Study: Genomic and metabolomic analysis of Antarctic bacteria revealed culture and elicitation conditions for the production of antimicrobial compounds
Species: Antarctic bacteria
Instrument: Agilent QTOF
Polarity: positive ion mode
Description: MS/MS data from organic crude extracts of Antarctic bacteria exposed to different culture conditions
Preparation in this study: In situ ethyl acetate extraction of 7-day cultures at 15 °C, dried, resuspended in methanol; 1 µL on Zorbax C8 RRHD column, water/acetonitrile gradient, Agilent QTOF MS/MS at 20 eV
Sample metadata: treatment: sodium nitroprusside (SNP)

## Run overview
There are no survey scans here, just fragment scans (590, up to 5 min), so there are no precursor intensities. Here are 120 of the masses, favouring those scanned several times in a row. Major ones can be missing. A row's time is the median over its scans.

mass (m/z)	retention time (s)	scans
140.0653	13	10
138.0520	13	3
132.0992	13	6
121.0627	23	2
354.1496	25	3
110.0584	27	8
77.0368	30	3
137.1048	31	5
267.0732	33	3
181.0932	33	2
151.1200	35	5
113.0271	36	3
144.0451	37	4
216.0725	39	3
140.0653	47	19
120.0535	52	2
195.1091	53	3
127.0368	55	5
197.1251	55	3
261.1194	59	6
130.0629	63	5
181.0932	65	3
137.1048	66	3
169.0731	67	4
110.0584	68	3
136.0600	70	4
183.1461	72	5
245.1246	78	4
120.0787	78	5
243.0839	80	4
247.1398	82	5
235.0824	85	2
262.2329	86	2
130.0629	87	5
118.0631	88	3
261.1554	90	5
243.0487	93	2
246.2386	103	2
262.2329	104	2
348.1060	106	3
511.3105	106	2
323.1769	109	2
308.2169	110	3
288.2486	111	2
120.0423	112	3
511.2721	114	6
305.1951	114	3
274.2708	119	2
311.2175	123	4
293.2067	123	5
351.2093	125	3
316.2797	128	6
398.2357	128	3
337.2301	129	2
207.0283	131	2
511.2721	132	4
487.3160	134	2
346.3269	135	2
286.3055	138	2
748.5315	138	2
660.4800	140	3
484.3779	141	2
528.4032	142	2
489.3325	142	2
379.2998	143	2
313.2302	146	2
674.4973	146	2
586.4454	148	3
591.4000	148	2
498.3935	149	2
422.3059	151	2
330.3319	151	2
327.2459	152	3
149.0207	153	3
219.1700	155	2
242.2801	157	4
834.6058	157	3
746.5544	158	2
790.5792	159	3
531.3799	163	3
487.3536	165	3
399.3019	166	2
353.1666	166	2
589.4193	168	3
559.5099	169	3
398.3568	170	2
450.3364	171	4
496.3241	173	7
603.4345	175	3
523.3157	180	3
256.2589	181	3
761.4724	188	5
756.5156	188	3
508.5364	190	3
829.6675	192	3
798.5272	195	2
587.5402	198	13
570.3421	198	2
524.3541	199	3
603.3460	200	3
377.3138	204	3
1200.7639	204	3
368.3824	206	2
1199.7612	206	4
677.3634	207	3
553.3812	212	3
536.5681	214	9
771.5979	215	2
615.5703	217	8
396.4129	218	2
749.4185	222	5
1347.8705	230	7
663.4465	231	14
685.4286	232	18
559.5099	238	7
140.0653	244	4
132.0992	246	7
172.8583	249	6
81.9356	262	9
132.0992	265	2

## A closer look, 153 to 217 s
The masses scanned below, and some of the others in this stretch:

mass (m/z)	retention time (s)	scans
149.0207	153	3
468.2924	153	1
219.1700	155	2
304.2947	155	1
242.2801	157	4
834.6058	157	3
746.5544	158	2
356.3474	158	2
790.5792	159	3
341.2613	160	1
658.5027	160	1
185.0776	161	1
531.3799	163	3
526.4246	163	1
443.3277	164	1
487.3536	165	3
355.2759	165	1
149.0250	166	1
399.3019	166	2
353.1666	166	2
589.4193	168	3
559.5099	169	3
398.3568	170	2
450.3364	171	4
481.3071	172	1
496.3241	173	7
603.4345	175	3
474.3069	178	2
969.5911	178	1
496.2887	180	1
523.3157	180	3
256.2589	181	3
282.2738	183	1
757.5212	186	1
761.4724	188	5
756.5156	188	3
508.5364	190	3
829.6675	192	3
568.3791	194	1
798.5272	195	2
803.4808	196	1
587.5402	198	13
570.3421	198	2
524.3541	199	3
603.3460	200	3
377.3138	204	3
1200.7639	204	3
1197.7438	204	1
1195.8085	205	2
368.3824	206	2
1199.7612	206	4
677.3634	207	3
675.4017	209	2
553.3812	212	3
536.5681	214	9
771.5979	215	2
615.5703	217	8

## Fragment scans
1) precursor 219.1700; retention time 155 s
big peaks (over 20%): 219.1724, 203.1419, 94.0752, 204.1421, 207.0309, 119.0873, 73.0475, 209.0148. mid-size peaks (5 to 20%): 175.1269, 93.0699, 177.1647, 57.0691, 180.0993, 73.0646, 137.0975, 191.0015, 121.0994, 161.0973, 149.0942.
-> Small ions: 57.0691 C4H9+. Formula: undetermined. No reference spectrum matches.

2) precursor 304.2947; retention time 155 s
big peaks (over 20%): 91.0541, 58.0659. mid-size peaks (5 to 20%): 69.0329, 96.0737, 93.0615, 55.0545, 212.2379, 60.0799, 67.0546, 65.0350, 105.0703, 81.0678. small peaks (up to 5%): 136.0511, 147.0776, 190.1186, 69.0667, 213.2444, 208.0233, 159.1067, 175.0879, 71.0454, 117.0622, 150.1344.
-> Small ions: 91.0541 C7H7+, 67.0546 C5H7+, 60.0799 C3H10N+, 58.0659 C3H8N+, 55.0545 C4H7+. Ranked ion formulas (unconfirmed): C16H38N3O2+ 0.14. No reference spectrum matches.

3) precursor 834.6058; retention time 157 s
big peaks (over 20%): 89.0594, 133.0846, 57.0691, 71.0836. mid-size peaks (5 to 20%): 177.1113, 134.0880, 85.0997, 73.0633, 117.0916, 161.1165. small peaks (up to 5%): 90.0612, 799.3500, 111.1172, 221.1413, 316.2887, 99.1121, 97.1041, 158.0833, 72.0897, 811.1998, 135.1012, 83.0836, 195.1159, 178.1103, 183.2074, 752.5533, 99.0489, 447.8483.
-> Ion C41H88NO15+, likely [M+NH4]+ of C41H84O15; structure open. Class: Organooxygen compounds.
Chance of each structure for C41H84O15 [M+NH4]+:
  CCCCCCCCCCCCCOCCOCCOCCOCCOCCOCCOCCOCCOCCOCCOCCOCCOCCOCCO, p=0.28
  CC(C)CCCCCCCCCCOCCOCCOCCOCCOCCOCCOCCOCCOCCOCCOCCOCCOCCOCCO, p=0.06
  none of these, p=0.66
Peak assignments:
  57.0691: C4H9+
  71.0836: C5H11+
  73.0633: C4H9O+
  85.0997: C6H13+
  89.0594: C4H9O2+
  117.0916: C6H13O2+
  133.0846: C6H13O3+
  161.1165: C8H17O3+
  177.1113: C8H17O4+

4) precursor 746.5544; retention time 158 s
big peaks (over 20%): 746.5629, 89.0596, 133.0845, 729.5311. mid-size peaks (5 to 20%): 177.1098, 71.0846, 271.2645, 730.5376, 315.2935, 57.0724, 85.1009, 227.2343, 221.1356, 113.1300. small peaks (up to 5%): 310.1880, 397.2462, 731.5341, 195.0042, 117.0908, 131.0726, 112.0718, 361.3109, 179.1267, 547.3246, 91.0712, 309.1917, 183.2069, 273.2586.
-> Ion C37H80NO13+, likely [M+NH4]+ of C37H76O13; structure open. Class: Organooxygen compounds. This scan alone may not settle the call.
Chance of each structure for C37H76O13 [M+NH4]+:
  CCCCCCCCCCCCCOCCOCCOCCOCCOCCOCCOCCOCCOCCOCCOCCOCCO, p=0.27
  CC(C)CCCCCCCCCCOCCOCCOCCOCCOCCOCCOCCOCCOCCOCCOCCOCCO, p=0.05
  none of these, p=0.68
Peak assignments:
  71.0846: C5H11+
  85.1009: C6H13+
  89.0596: C4H9O2+
  117.0908: C6H13O2+
  133.0845: C6H13O3+
  177.1098: C8H17O4+
  179.1267: C8H19O4+
  221.1356: C10H21O5+
  227.2343: C15H31O+
  271.2645: C17H35O2+
  273.2586: C20H33+
  309.1917: C14H29O7+
  310.1880: C13H28NO7+
  361.3109: C24H41O2+
  729.5311: C37H77O13+ (NH3 lost)
  746.5629: C37H80NO13+ precursor

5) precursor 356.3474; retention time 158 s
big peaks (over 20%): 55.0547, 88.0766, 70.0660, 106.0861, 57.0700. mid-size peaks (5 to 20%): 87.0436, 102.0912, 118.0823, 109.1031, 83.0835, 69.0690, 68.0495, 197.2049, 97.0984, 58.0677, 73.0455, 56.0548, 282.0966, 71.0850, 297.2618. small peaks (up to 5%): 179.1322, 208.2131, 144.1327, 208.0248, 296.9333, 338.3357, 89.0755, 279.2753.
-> Tentatively n-oleyldiethanolamine, CCCCCCCCC=CCCCCCCCCN(CCO)CCO or a related isomer (C22H45NO2, [M+H]+).
Peak assignments:
  55.0547: C4H7+
  57.0700: C4H9+
  68.0495: C4H6N+
  69.0690: C5H9+
  70.0660: C4H8N+
  71.0850: C5H11+
  87.0436: C4H7O2+
  88.0766: C4H10NO+
  102.0912: C5H12NO+
  106.0861: C4H12NO2+

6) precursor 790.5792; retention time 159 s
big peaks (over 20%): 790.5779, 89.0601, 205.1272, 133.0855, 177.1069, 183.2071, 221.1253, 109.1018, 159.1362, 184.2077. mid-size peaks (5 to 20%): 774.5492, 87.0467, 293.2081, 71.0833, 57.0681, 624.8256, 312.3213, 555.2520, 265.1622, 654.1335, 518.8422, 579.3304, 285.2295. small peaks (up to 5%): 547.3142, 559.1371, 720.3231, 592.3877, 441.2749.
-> Best ion formula, uncertain: C39H84NO14+. Class: Organooxygen compounds. This scan alone may not settle the call.
Peak assignments:
  57.0681: C4H9+
  89.0601: C4H9O2+
  109.1018: C8H13+
  133.0855: C6H13O3+
  159.1362: C9H19O2+
  265.1622: C12H25O6+
  293.2081: C18H29O3+
  774.5492: C38H80NO14+ (CH4 lost)
  790.5779: C39H84NO14+ precursor

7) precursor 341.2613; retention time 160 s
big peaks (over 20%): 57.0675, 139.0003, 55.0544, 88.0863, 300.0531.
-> Best ion formula, uncertain: C18H38NaO4+. This ion alone may not settle the call.

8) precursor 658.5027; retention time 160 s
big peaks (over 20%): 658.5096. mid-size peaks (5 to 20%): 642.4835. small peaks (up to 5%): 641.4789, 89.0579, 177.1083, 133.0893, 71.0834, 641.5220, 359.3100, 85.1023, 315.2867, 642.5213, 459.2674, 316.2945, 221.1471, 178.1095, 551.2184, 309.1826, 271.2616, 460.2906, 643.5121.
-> Best ion formula, uncertain: C33H72NO11+. This scan alone may not settle the call.

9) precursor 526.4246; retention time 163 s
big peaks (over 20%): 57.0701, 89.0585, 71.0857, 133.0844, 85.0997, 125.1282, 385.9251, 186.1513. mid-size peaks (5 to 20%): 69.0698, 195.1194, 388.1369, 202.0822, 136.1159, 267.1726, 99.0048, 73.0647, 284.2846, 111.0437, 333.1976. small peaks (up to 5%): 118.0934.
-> Best ion formula, uncertain: C34H56NO3+. This scan alone may not settle the call.
Peak assignments:
  57.0701: C4H9+
  69.0698: C5H9+
  71.0857: C5H11+
  73.0647: C4H9O+
  85.0997: C6H13+
  111.0437: C6H7O2+
  267.1726: C19H23O+

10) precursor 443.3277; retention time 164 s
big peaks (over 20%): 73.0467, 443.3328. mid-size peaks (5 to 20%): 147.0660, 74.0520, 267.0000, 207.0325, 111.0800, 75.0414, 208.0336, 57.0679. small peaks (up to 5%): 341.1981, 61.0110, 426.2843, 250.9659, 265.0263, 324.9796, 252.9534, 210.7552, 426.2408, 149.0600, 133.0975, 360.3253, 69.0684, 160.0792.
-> Reads as siloxane background ion.

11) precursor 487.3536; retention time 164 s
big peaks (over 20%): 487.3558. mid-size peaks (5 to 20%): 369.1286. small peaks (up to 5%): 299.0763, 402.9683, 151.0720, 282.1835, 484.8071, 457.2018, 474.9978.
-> Best ion formula, uncertain: C25H52NaO7+. This ion alone may not settle the call.

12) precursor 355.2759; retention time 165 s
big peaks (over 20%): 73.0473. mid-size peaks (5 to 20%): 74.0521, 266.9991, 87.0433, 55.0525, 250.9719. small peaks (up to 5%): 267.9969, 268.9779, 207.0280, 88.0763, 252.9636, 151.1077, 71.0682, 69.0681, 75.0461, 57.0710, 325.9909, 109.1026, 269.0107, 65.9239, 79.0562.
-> Reads as siloxane background ion.

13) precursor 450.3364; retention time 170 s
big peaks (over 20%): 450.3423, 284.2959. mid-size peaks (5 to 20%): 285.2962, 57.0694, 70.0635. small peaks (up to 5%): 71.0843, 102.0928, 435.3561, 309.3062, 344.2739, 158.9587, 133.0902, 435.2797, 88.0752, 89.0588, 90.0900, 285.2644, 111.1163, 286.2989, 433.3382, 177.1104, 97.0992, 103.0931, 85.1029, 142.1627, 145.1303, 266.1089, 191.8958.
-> Small ions: 71.0843 C5H11+, 70.0635 C4H8N+, 57.0694 C4H9+. Formula: undetermined. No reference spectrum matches.

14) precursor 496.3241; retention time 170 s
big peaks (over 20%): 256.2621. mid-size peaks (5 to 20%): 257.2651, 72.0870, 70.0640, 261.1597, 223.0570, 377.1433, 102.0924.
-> Small ions: 102.0924 C5H12NO+, 70.0640 C4H8N+. Formula: undetermined. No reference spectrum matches.

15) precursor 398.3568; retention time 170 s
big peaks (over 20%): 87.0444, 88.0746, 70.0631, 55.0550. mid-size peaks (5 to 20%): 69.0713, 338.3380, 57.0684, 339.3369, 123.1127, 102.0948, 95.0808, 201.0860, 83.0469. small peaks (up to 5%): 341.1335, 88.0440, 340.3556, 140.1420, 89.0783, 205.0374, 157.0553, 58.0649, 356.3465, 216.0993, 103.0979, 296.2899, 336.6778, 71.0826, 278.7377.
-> Best ion formula, uncertain: C24H48NO3+. This scan alone may not settle the call.
Chance of each structure for C24H48NO3 [M]+:
  CCCCCCCCC=CCCCCCCCC(=O)OCC[N+](C)(C)CCO, p=0.21
  none of these, p=0.79
Peak assignments:
  55.0550: C4H7+
  57.0684: C4H9+
  69.0713: C5H9+
  87.0444: C4H7O2+
  88.0746: C4H10NO+
  140.1420: C9H18N+
  338.3380: C22H44NO+ (C2H4O2 lost)
  340.3556: C22H46NO+ (C2H2O2 lost)

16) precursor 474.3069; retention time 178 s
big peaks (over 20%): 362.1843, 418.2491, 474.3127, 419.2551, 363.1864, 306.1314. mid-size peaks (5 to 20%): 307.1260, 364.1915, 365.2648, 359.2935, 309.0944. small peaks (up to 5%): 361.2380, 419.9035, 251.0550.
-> Best ion formula, uncertain: C28H45NO3P+.
Chance of each structure for C28H44NO3P [M+H]+:
  CC(C)(C)c1ccc(OP(N)(=O)Oc2ccc(C(C)(C)C)cc2C(C)(C)C)c(C(C)(C)C)c1 (in silico), p=0.13
  none of these, p=0.87
Peak assignments:
  362.1843: C20H29NO3P+
  418.2491: C24H37NO3P+ (C4H8 lost)
  474.3127: C28H45NO3P+ precursor

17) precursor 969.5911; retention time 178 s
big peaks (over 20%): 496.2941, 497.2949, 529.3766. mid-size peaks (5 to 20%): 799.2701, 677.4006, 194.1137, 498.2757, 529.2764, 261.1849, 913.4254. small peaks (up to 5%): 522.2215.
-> Best ion formula, uncertain: C56H88N2NaO6P2+. This ion alone may not settle the call.
Peak assignments:
  194.1137: C9H17NNaO2+

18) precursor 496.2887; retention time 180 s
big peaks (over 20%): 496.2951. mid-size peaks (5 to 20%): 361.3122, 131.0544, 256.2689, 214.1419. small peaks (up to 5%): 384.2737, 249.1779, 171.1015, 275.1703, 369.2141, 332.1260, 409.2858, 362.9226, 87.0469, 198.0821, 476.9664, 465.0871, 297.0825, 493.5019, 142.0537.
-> Best ion formula, uncertain: C28H44NNaO3P+. This ion alone may not settle the call.

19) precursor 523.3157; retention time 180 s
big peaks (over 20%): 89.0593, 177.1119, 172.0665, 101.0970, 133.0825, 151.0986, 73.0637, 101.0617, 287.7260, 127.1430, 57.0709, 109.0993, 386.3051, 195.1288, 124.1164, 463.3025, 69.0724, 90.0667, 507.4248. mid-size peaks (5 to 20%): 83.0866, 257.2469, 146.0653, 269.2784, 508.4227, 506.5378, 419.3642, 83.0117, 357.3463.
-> Small ions: 101.0970 C6H13O+, 89.0593 C4H9O2+, 83.0866 C6H11+, 57.0709 C4H9+. Formula: undetermined. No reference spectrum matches.

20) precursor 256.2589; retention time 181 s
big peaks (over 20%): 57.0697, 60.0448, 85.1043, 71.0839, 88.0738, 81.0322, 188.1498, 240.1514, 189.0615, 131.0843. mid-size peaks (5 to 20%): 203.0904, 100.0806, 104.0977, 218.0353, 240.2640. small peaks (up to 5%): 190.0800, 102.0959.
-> Formula: undetermined. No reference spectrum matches.

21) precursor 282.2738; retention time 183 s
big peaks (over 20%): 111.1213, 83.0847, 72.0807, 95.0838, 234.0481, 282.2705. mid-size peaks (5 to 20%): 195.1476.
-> Small ions: 72.0807 C4H10N+. Formula: undetermined. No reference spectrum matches.

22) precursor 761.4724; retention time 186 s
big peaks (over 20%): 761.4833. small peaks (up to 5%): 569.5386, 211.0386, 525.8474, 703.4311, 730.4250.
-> Best ion formula, uncertain: C41H70NaO11+. This ion alone may not settle the call.

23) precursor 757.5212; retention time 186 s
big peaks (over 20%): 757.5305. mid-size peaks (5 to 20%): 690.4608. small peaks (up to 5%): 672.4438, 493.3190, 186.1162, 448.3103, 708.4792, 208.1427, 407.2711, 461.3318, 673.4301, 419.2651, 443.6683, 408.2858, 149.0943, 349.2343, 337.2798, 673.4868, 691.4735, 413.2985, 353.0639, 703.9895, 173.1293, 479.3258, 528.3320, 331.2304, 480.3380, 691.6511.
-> Best ion formula, uncertain: C41H75NO9P+. What was isolated is the M+1 isotope of that ion.

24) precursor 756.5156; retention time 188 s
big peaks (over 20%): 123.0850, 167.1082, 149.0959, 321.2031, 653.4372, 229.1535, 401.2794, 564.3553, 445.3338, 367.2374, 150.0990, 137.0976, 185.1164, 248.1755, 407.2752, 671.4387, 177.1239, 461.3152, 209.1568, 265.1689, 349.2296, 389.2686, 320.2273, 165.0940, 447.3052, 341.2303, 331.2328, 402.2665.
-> Best ion formula, uncertain: C41H75NO9P+. This scan alone may not settle the call.
Peak assignments:
  149.0959: C10H13O+
  185.1164: C10H17O3+
  321.2031: C19H29O4+
  341.2303: C19H33O5+
  389.2686: C24H37O4+
  445.3338: C28H45O4+
  461.3152: C28H46O3P+
  671.4387: C40H64O6P+

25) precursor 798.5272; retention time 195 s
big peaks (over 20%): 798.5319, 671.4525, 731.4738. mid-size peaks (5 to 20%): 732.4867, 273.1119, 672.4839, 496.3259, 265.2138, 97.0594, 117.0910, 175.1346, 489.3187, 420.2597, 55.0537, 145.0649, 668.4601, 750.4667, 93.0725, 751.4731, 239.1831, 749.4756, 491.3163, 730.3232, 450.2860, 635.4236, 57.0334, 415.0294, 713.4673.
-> Best ion formula, uncertain: C43H76NO12+. This scan alone may not settle the call.
Peak assignments:
  55.0537: C4H7+
  57.0334: C3H5O+
  117.0910: C6H13O2+
  145.0649: C10H9O+
  265.2138: C17H29O2+
  273.1119: C16H17O4+
  420.2597: C20H38NO8+
  450.2860: C25H40NO6+
  489.3187: C29H45O6+
  491.3163: C25H47O9+
  496.3259: C27H46NO7+
  635.4236: C40H59O6+
  668.4601: C33H66NO12+
  671.4525: C40H63O8+
  731.4738: C42H67O10+
  732.4867: C38H70NO12+ (C5H6 lost)
  749.4756: C42H69O11+
  798.5319: C43H76NO12+ precursor

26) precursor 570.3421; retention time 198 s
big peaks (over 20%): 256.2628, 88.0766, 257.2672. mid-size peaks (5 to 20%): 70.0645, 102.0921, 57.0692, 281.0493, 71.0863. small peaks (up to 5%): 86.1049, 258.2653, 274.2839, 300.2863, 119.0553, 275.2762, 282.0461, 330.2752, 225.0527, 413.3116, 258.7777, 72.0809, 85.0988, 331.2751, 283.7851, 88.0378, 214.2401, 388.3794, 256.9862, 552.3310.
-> Small ions: 88.0766 C4H10NO+, 71.0863 C5H11+, 70.0645 C4H8N+, 57.0692 C4H9+. Formula: undetermined. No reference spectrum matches.

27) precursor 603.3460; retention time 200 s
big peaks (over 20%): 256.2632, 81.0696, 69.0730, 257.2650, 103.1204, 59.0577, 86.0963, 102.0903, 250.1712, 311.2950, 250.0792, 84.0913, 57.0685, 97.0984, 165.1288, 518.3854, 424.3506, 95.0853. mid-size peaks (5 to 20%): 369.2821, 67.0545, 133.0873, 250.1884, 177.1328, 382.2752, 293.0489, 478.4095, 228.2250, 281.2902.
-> Small ions: 86.0963 C5H12N+, 67.0545 C5H7+, 57.0685 C4H9+. Formula: undetermined. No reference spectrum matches.

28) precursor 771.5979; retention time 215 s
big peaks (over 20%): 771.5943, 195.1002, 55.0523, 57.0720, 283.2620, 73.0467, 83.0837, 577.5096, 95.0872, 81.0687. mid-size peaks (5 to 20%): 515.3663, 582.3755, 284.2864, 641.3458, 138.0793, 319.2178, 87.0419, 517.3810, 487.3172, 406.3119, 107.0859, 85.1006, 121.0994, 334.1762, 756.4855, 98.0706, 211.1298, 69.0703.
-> Small ions: 107.0859 C8H11+, 85.1006 C6H13+, 83.0837 C6H11+, 69.0703 C5H9+. Formula: undetermined. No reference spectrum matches.

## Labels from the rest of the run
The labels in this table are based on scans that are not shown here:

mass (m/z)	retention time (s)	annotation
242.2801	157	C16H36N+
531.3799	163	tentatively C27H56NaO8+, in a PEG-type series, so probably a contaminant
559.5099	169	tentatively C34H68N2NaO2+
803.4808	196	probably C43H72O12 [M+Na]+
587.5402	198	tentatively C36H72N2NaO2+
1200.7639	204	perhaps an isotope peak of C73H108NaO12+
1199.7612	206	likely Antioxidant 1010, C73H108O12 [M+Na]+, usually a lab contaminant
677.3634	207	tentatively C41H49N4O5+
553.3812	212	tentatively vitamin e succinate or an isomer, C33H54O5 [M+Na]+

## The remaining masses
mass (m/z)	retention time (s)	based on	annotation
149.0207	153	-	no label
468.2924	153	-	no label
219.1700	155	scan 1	no label
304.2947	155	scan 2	no label
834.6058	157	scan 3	probably C41H84O15 [M+NH4]+
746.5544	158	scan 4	probably C37H76O13 [M+NH4]+
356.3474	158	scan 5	tentatively n-oleyldiethanolamine or an isomer, C22H45NO2 [M+H]+, usually a lab contaminant
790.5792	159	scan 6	tentatively C39H84NO14+
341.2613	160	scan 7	tentatively C18H38NaO4+
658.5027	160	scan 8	tentatively C33H72NO11+
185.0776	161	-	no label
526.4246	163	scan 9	tentatively C34H56NO3+
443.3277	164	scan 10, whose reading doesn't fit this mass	likely a PEG-type polymer or detergent, one of a series with steps of C2H4O
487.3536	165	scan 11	tentatively C25H52NaO7+, in a PEG-type series, so probably a contaminant
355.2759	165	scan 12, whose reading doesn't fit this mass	likely a PEG-type polymer or detergent, one of a series with steps of C2H4O
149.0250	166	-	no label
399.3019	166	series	likely a PEG-type polymer or detergent, one of a series with steps of C2H4O
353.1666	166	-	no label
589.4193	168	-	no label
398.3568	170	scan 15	tentatively C24H48NO3+
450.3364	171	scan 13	no label
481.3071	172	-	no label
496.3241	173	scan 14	no label
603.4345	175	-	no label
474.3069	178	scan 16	tentatively C28H45NO3P+
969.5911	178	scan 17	tentatively C56H88N2NaO6P2+
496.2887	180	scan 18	tentatively C28H44NNaO3P+
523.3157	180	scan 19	no label
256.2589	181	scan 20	no label
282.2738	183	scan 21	no label
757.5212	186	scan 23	perhaps an isotope peak of C41H75NO9P+
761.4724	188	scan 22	tentatively C41H70NaO11+
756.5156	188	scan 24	tentatively C41H75NO9P+
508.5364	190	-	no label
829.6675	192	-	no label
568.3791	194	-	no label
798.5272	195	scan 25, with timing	probably [M+NH4]+ of the molecule that gives 803.4808 (C43H72O12)
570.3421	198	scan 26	no label
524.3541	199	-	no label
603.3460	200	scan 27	no label
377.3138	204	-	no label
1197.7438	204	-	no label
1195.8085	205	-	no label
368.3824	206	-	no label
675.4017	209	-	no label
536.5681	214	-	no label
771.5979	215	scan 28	no label
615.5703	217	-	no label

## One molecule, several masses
- At 196 s, 2 masses probably come from one molecule, C43H72O12: 803.4808 [M+Na]+ and 798.5272 [M+NH4]+.